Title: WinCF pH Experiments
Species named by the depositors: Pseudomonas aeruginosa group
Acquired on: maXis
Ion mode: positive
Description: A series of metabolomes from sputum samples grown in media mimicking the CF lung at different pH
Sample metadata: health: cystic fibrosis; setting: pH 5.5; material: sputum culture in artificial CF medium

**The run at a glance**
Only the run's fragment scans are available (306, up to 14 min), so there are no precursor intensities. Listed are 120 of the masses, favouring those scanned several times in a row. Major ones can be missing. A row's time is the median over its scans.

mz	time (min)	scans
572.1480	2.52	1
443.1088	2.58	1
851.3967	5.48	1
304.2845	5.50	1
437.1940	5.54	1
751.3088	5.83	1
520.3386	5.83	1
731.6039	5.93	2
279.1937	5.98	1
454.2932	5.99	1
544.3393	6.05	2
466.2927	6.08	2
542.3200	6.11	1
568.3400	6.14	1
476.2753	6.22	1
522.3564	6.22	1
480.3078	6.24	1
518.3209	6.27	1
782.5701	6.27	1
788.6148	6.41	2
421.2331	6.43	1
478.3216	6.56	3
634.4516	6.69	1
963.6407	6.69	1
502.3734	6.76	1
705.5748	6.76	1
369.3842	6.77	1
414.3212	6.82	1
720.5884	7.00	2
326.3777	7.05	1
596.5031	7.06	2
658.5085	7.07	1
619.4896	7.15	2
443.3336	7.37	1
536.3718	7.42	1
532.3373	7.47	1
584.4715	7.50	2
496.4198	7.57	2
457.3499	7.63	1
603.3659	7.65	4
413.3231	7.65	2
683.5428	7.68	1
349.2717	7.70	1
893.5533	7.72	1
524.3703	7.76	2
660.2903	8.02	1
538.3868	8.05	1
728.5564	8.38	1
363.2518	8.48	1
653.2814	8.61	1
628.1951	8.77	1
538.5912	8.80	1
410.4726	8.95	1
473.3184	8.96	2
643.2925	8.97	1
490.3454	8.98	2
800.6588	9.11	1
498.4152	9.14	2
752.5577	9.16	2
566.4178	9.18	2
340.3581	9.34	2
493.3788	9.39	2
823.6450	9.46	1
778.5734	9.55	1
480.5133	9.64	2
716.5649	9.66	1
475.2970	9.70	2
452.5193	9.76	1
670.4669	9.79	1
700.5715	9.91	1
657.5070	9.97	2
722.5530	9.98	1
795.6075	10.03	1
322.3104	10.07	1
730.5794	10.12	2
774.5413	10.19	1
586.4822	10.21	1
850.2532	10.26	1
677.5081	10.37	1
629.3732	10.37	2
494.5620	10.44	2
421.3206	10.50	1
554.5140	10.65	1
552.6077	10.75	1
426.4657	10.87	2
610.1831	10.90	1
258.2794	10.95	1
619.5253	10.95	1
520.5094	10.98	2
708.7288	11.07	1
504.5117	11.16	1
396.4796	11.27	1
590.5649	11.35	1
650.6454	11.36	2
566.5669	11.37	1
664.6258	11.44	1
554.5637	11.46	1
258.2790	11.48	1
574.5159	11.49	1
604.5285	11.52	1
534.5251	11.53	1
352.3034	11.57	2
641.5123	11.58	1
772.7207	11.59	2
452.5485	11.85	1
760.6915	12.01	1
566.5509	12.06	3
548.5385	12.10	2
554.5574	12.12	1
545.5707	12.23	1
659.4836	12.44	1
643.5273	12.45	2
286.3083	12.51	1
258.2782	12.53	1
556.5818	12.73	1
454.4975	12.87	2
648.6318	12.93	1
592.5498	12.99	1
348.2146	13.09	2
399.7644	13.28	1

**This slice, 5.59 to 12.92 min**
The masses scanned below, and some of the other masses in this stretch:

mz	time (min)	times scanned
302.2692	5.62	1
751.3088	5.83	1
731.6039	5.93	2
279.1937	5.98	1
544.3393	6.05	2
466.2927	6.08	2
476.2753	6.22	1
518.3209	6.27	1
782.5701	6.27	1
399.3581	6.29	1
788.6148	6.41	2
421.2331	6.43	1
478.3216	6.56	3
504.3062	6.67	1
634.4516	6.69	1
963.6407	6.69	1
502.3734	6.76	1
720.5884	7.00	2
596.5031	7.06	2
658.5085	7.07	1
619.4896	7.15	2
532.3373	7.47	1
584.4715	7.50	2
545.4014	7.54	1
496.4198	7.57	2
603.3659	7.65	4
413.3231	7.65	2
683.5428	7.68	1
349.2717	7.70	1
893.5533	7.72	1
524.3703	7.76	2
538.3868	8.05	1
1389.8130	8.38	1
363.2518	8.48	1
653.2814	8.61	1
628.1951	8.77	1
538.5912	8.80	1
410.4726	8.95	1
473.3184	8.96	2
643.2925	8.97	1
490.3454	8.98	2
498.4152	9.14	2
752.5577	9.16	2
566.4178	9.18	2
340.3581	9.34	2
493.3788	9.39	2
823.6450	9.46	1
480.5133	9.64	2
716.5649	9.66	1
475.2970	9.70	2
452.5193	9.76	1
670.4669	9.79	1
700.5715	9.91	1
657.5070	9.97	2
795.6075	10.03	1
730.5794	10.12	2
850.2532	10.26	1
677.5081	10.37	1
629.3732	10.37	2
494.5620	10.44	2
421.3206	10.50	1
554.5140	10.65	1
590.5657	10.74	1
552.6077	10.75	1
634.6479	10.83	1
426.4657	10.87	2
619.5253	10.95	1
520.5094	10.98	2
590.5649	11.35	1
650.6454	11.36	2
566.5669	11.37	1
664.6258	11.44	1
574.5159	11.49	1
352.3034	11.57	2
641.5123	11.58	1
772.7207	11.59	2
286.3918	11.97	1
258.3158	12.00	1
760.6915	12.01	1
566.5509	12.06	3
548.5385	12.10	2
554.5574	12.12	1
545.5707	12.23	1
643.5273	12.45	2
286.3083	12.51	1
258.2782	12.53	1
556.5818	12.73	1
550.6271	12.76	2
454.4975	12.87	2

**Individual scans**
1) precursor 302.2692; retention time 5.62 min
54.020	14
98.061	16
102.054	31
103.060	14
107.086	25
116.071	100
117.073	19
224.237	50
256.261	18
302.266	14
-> Composition C17H36NO3+; not identified further. Confidence 0.93.
Annotated peaks:
- 302.266 C17H36NO3+ precursor
- 224.237 C15H30N+ (loss of C2H6O3)
- 116.071 C5H10NO2+
- 107.086 C8H11+
- 102.054 C4H8NO2+

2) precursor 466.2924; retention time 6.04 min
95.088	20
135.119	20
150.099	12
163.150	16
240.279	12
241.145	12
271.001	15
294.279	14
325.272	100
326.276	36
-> Fragments are those of a lysophosphatidylethanolamine. Mass fits LPE 17:1, C22H44NO7P, as [M+H]+.
Annotated peaks:
- 325.272 C20H37O3+
- 294.279 C19H36NO+

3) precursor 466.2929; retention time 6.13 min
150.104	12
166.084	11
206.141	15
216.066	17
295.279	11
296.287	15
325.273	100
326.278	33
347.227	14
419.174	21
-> Tentative composition C22H45NO7P+. A better scan would help confirm this.

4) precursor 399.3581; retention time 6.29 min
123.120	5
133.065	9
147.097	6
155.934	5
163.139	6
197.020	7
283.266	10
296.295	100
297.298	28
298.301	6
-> Ion C23H47N2O3+, likely [M+H]+ of C23H46N2O3; structure open. Confidence 0.94.
Annotated peaks:
- 296.295 C19H38NO+
- 133.065 C9H9O+
Structure candidates for C23H46N2O3 [M+H]+, most likely first:
- pendecamaine, CCCCCCCCCCCCCCCC(=O)NCCC[N+](C)(C)CC(=O)[O-], p=0.50
- not listed, p=0.50

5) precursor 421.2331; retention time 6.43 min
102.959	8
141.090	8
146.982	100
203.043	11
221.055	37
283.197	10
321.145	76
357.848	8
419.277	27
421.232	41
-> Tri(butoxyethyl)phosphate, CCCCOCCOP(=O)(OCCOCCCC)OCCOCCCC or a close isomer (C18H39O7P, [M+Na]+). Confidence 0.93. Likely class: Organic phosphoric acids and derivatives.
Annotated peaks:
- 421.232 C18H39NaO7P+ precursor
- 321.145 C12H27NaO6P+
- 221.055 C6H15NaO5P+
- 146.982 C2H5NaO4P+
- 141.090 C8H13O2+
Structure candidates for C18H39O7P [M+Na]+, most likely first:
- Tri(butoxyethyl)phosphate, CCCCOCCOP(=O)(OCCOCCCC)OCCOCCCC, p=0.45
- tris[2-(2-methylpropoxy)ethyl] phosphate, CC(C)COCCOP(=O)(OCCOCC(C)C)OCCOCC(C)C, p=0.10
- tris(6-hydroxyhexyl) phosphate, O=P(OCCCCCCO)(OCCCCCCO)OCCCCCCO, p=0.09
- not listed, p=0.36

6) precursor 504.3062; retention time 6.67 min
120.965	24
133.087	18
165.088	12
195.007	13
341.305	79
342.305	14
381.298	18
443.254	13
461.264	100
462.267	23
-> Probably LPE 18:0, C23H48NO7P, as [M+Na]+. Confidence 0.81.
Annotated peaks:
- 461.264 C21H43NaO7P+ (loss of C2H5N)
- 443.254 C21H41NaO6P+ (loss of C2H7NO)
- 381.298 C21H42NaO4+
- 341.305 C21H41O3+
- 165.088 C8H14NaO2+
- 133.087 C6H13O3+

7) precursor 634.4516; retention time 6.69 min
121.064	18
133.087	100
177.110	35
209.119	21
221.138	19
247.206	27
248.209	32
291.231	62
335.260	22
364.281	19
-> Composition C33H64NO10+; not identified further. Confidence 1.00.
Annotated peaks:
- 335.260 C21H35O3+
- 291.231 C19H31O2+
- 247.206 C17H27O+
- 221.138 C10H21O5+
- 209.119 C15H15N+•
- 133.087 C6H13O3+
- 121.064 C8H9O+

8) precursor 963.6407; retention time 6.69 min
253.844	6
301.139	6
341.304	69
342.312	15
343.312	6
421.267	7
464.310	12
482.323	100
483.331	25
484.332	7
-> Elutes with scan 6, and together they fit one molecule, C23H48NO7P, as [M+Na]+ there and [2M+H]+ here. So this ion is probably C46H97N2O14P2+.
Annotated peaks:
- 341.304 C21H41O3+

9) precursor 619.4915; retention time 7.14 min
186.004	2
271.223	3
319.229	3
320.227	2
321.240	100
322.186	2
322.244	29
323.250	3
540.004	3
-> Tentative composition C36H68NaO6+. Confidence 0.82.

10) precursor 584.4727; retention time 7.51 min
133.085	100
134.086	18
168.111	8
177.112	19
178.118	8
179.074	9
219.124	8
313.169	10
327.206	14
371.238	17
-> [M+NH4]+ of C30H62O9; a weak lead is CCCCCCCCCCCCCCOCCOCCOCCOCCOCCOCCOCCOCCO or something close to it. Confidence 0.56.
Annotated peaks:
- 177.112 C8H17O4+
- 133.085 C6H13O3+

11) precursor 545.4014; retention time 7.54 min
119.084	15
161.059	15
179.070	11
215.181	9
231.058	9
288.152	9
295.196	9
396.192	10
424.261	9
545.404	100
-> Tentative composition C28H58NaO8+. Another ion of the same compound would help confirm this.

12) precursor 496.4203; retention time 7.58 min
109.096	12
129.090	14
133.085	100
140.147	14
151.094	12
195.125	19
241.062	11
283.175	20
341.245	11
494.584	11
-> Ion C26H58NO7+, likely [M+NH4]+ of C26H54O7; structure open. Confidence 0.74.
Annotated peaks:
- 283.175 C12H27O7+
- 195.125 C11H17NO2+•
- 129.090 C7H13O2+
Structure candidates for C26H54O7 [M+NH4]+, most likely first:
- 3,6,9,12,15,18-Hexaoxadotriacontan-1-ol, CCCCCCCCCCCCCCOCCOCCOCCOCCOCCOCCO, p=0.38
- CC(C)(C)OCCCCCCCCCCCCOCCOCCOCCOCCOCCO, p=0.06
- CCCCCCCOCCOCCOCCOCCOCCOCCOCCCCCCC, p=0.04
- CCCCCCCCCCOCCOCCOCCOCCOCCOCCCCCCO, p=0.03
- CCCCCCCCCCOCCOCCOCCOCCOCCOCCOCCCC, p=0.03
- not listed, p=0.46

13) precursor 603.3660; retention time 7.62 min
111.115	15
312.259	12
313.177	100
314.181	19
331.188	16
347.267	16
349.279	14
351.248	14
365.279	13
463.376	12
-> Composition C36H52NaO6+; not identified further. A better scan would help confirm this.

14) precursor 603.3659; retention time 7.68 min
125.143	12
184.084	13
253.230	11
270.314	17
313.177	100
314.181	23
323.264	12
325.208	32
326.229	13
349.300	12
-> Composition C36H52NaO6+; not identified further. A better scan would help confirm this. Much of the strong signal is not assigned to this ion.

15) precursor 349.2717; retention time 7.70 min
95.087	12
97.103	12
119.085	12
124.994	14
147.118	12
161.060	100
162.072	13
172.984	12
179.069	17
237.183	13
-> Tentative composition C20H38NaO3+. Another ion of the same compound would help confirm this.

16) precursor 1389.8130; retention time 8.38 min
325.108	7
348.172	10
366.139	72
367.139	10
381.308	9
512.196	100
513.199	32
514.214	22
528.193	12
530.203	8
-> Tentative composition C66H121N2O28+. Confidence 0.81. Likely class: Sphingolipids.
Annotated peaks:
- 512.196 C20H34NO14+
- 381.308 C22H41N2O3+
- 367.139 C18H23O8+
- 366.139 C14H24NO10+
- 325.108 C19H17O5+
Structure candidates for C66H120N2O28 [M+H]+, most likely first:
- Fuc-GA1 t18:0/16:1, CCCCCCC=CCCCCCCCC(=O)NC(COC1OC(CO)C(OC2OC(CO)C(OC3OC(CO)C(O)C(OC4OC(CO)C(O)C(O)C4OC4OC(C)C(O)C(O)C4O)C3NC(C)=O)C(O)C2O)C(O)C1O)C(O)C(O)CCCCCCCCCCCCCC, p=0.11
- GalGb4Cer d18:1/16:0, CCCCCCCCCCCCCC=CC(O)C(COC1OC(CO)C(OC2OC(CO)C(OC3OC(CO)C(O)C(OC4OC(CO)C(O)C(OC5OC(CO)C(O)C(O)C5O)C4NC(C)=O)C3O)C(O)C2O)C(O)C1O)NC(=O)CCCCCCCCCCCCCCC, p=0.09
- Gal-iGb4Cer d18:1/16:0, CCCCCCCCCCCCCC=CC(O)C(COC1OC(CO)C(OC2OC(CO)C(O)C(OC3OC(CO)C(O)C(OC4OC(CO)C(O)C(OC5OC(CO)C(O)C(O)C5O)C4NC(C)=O)C3O)C2O)C(O)C1O)NC(=O)CCCCCCCCCCCCCCC, p=0.05
- CCCCCCCCCCCCCC=CC(O)C(COC1OC(CO)C(OC2OC(CO)C(O)C(OC3OC(CO)C(OC4OC(CO)C(O)C(OC5OC(CO)C(O)C(O)C5O)C4O)C(O)C3NC(C)=O)C2O)C(O)C1O)NC(=O)CCCCCCCCCCCCCCC, p=0.05
- not listed, p=0.70

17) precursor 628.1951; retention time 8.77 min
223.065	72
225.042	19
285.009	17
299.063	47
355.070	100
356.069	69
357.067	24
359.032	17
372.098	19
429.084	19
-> Likely siloxane background ion. Confidence 0.95.

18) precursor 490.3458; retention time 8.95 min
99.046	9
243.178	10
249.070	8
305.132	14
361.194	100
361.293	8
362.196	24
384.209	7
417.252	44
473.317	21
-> Tentative composition C31H44N3O2+. A better scan would help confirm this.

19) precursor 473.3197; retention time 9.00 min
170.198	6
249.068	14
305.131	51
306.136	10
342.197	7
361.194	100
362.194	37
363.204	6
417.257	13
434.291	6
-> Ion C29H46O3P+, likely [M+H]+ of C29H45O3P; structure open. Confidence 0.89. Likely class: Benzene and substituted derivatives.
Annotated peaks:
- 417.257 C25H38O3P+ (loss of C4H8)
- 361.194 C21H30O3P+
- 305.131 C17H22O3P+
- 249.068 C13H14O3P+
Structure candidates for C29H45O3P [M+H]+, most likely first:
- CC(C)(C)c1ccc(OP(C)(=O)Oc2ccc(C(C)(C)C)cc2C(C)(C)C)c(C(C)(C)C)c1, p=0.25
- bis(2,4-ditert-butylphenyl) methyl phosphite, COP(Oc1ccc(C(C)(C)C)cc1C(C)(C)C)Oc1ccc(C(C)(C)C)cc1C(C)(C)C, p=0.14
- Cc1cc(C(C)(C)C)c(OP(O)Oc2ccc(C(C)(C)C)cc2C(C)(C)C)c(C(C)(C)C)c1, p=0.11
- not listed, p=0.50

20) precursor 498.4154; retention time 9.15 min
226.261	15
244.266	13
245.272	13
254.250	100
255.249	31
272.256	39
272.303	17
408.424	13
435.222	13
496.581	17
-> Tentative composition C29H56NO5+. Much of the strong signal is not assigned to this ion.

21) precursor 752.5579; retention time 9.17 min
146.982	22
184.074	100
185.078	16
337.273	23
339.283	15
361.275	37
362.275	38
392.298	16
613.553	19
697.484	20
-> Tentative composition C43H79NO7P+. Confidence 0.81. Likely class: Glycerophospholipids.
Annotated peaks:
- 613.553 C41H73O3+
- 361.275 C23H37O3+
- 337.273 C21H37O3+
- 184.074 C5H15NO4P+

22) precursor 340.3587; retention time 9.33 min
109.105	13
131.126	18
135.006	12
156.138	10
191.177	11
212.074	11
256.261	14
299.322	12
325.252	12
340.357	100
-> Tentative composition C22H46NO+. A better scan would help confirm this. Much of the strong signal is not assigned to this ion.

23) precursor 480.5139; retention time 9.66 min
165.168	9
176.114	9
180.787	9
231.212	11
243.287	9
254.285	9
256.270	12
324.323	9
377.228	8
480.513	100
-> Tentative composition C32H66NO+. A better scan would help confirm this.

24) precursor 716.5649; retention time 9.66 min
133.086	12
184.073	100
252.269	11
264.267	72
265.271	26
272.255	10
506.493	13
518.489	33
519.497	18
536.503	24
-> Mass differences fit C6H12O6 to 536.503. Small ions: 133.086 C6H13O3+.

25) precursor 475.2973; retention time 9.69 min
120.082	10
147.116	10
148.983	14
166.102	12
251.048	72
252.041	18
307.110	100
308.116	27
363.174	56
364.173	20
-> Ion C28H44O4P+, likely [M+H]+ of C28H43O4P; structure open.

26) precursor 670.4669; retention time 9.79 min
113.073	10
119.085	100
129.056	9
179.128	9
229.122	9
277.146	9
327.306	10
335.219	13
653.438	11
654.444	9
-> Tentative composition C40H64NO7+. Confidence 0.54.
Annotated peaks:
- 653.438 C40H61O7+ (loss of NH3)
- 327.306 C24H39+
- 229.122 C15H17O2+
- 179.128 C8H19O4+
- 119.085 C9H11+

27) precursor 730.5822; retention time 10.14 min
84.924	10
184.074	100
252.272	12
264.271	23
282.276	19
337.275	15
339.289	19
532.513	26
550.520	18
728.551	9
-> Mass differences fit C6H12O6 to 550.520.

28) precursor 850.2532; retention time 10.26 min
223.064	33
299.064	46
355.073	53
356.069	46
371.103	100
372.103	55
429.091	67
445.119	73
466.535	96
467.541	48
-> Likely siloxane background ion. A better scan would help confirm this. Confidence 0.93.

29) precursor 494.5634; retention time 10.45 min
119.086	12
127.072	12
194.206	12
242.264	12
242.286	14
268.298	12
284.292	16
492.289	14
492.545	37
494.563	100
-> Tentative composition C34H72N+. A better scan would help confirm this. Much of the strong signal is not assigned to this ion.

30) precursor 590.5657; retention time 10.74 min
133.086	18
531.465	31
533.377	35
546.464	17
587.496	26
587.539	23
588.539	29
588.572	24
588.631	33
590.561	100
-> Tentative composition C37H77KNO+. Another ion of the same compound would help confirm this. Much of the strong signal is not assigned to this ion.

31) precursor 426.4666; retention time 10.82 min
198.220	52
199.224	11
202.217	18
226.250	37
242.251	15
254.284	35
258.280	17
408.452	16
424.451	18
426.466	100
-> Tentative composition C28H60NO+.

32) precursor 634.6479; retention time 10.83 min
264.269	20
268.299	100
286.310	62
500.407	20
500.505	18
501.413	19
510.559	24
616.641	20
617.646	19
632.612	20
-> Tentative composition C42H84NO2+.

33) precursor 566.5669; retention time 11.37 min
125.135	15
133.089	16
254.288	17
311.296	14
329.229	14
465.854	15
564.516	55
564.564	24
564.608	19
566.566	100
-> Not annotated.

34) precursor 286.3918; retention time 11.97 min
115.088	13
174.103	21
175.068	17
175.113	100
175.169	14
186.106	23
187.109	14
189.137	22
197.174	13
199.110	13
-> No annotation.

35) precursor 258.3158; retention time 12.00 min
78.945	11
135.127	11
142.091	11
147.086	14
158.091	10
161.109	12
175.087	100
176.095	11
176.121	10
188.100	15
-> Unassigned.

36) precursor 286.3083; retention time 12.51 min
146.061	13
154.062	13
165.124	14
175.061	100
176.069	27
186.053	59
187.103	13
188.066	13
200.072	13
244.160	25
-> Unknown.

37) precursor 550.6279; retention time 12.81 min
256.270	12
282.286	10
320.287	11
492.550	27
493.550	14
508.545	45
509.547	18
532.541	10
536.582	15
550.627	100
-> Tentative composition C38H80N+.

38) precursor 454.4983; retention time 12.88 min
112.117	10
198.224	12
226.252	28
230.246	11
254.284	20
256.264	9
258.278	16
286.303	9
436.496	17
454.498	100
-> Tentative composition C30H64NO+.

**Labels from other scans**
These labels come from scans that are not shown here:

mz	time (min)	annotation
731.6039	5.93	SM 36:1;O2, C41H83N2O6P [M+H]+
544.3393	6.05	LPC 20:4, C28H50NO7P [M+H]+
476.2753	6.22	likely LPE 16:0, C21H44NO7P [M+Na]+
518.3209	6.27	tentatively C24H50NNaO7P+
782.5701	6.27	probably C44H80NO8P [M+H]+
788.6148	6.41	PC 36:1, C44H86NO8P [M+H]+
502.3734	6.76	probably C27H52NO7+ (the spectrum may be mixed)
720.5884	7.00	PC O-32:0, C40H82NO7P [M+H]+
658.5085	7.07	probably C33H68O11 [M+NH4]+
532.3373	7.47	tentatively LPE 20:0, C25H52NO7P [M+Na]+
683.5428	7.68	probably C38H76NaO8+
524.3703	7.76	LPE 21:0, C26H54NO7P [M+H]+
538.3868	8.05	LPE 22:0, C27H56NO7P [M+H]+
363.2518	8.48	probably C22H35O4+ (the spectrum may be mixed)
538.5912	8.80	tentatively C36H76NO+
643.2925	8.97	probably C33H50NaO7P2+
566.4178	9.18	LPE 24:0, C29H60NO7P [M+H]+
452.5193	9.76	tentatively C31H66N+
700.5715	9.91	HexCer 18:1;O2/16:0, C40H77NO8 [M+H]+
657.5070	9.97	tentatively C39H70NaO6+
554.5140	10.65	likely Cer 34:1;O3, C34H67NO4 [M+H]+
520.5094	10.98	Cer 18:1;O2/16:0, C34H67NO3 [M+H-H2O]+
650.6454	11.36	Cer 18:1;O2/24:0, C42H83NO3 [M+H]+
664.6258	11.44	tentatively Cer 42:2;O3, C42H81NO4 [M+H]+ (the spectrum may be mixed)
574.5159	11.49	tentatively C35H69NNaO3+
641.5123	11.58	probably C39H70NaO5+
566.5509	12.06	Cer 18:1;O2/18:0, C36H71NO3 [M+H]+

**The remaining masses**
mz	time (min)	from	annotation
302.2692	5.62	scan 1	C17H36NO3+
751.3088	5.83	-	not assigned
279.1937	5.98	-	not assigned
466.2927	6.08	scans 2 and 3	LPE 17:1, C22H44NO7P [M+H]+
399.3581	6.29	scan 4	probably C23H46N2O3 [M+H]+
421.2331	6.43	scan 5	Tri(butoxyethyl)phosphate or an isomer, C18H39O7P [M+Na]+, usually a lab contaminant
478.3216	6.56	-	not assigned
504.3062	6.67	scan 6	likely LPE 18:0, C23H48NO7P [M+Na]+
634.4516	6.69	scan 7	C33H64NO10+
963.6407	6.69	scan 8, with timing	probably [2M+H]+ of the molecule that gives 504.3062 (likely LPE 18:0)
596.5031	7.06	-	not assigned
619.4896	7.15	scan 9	tentatively C36H68NaO6+
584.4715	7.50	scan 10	tentatively CCCCCCCCCCCCCCOCCOCCOCCOCCOCCOCCOCCOCCO or an isomer, C30H62O9 [M+NH4]+, usually a lab contaminant
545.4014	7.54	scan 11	tentatively C28H58NaO8+
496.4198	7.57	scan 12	probably C26H54O7 [M+NH4]+
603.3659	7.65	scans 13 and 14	probably C36H52NaO6+
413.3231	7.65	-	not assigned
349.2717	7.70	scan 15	tentatively C20H38NaO3+
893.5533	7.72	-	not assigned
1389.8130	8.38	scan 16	tentatively C66H121N2O28+
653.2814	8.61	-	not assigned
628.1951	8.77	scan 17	probably a siloxane background ion
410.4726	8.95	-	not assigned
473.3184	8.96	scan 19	probably C29H45O3P [M+H]+
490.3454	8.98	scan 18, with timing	tentatively C31H44N3O2+, though it may just be [M+NH4]+ of the molecule that gives 473.3184 (C29H45O3P)
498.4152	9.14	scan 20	tentatively C29H56NO5+ (the spectrum may be mixed)
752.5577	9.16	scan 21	tentatively C43H79NO7P+
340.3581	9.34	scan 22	tentatively C22H46NO+ (the spectrum may be mixed)
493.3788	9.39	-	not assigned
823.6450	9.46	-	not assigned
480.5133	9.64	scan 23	tentatively C32H66NO+
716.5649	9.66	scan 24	not assigned
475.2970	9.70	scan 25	probably C28H43O4P [M+H]+
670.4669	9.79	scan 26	tentatively C40H64NO7+
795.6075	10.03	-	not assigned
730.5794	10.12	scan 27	not assigned
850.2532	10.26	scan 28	probably a siloxane background ion
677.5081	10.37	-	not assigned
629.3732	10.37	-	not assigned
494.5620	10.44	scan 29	tentatively C34H72N+ (the spectrum may be mixed)
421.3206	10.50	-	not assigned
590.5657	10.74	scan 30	tentatively C37H77KNO+ (the spectrum may be mixed)
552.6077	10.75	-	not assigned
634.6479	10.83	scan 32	tentatively C42H84NO2+
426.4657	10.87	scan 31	tentatively C28H60NO+
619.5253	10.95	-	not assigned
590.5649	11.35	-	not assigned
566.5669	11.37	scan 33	not assigned
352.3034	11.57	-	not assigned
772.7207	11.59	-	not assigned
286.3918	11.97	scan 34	not assigned
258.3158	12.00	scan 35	not assigned
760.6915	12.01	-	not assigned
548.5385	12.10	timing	probably [M+H-H2O]+ of the molecule that gives 566.5509 (Cer 18:1;O2/18:0)
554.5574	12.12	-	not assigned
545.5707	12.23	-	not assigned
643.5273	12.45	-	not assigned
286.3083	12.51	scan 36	not assigned
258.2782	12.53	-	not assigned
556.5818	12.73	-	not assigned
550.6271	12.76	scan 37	tentatively C38H80N+
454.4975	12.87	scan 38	tentatively C30H64NO+

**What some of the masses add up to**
- At 6.67 min, 2 masses probably come from one molecule, likely LPE 18:0 (C23H48NO7P): 504.3062 [M+Na]+ and 963.6407 [2M+H]+.
- At 12.06 min, 2 masses probably come from one molecule, Cer 18:1;O2/18:0 (C36H71NO3): 566.5509 [M+H]+ and 548.5385 [M+H-H2O]+.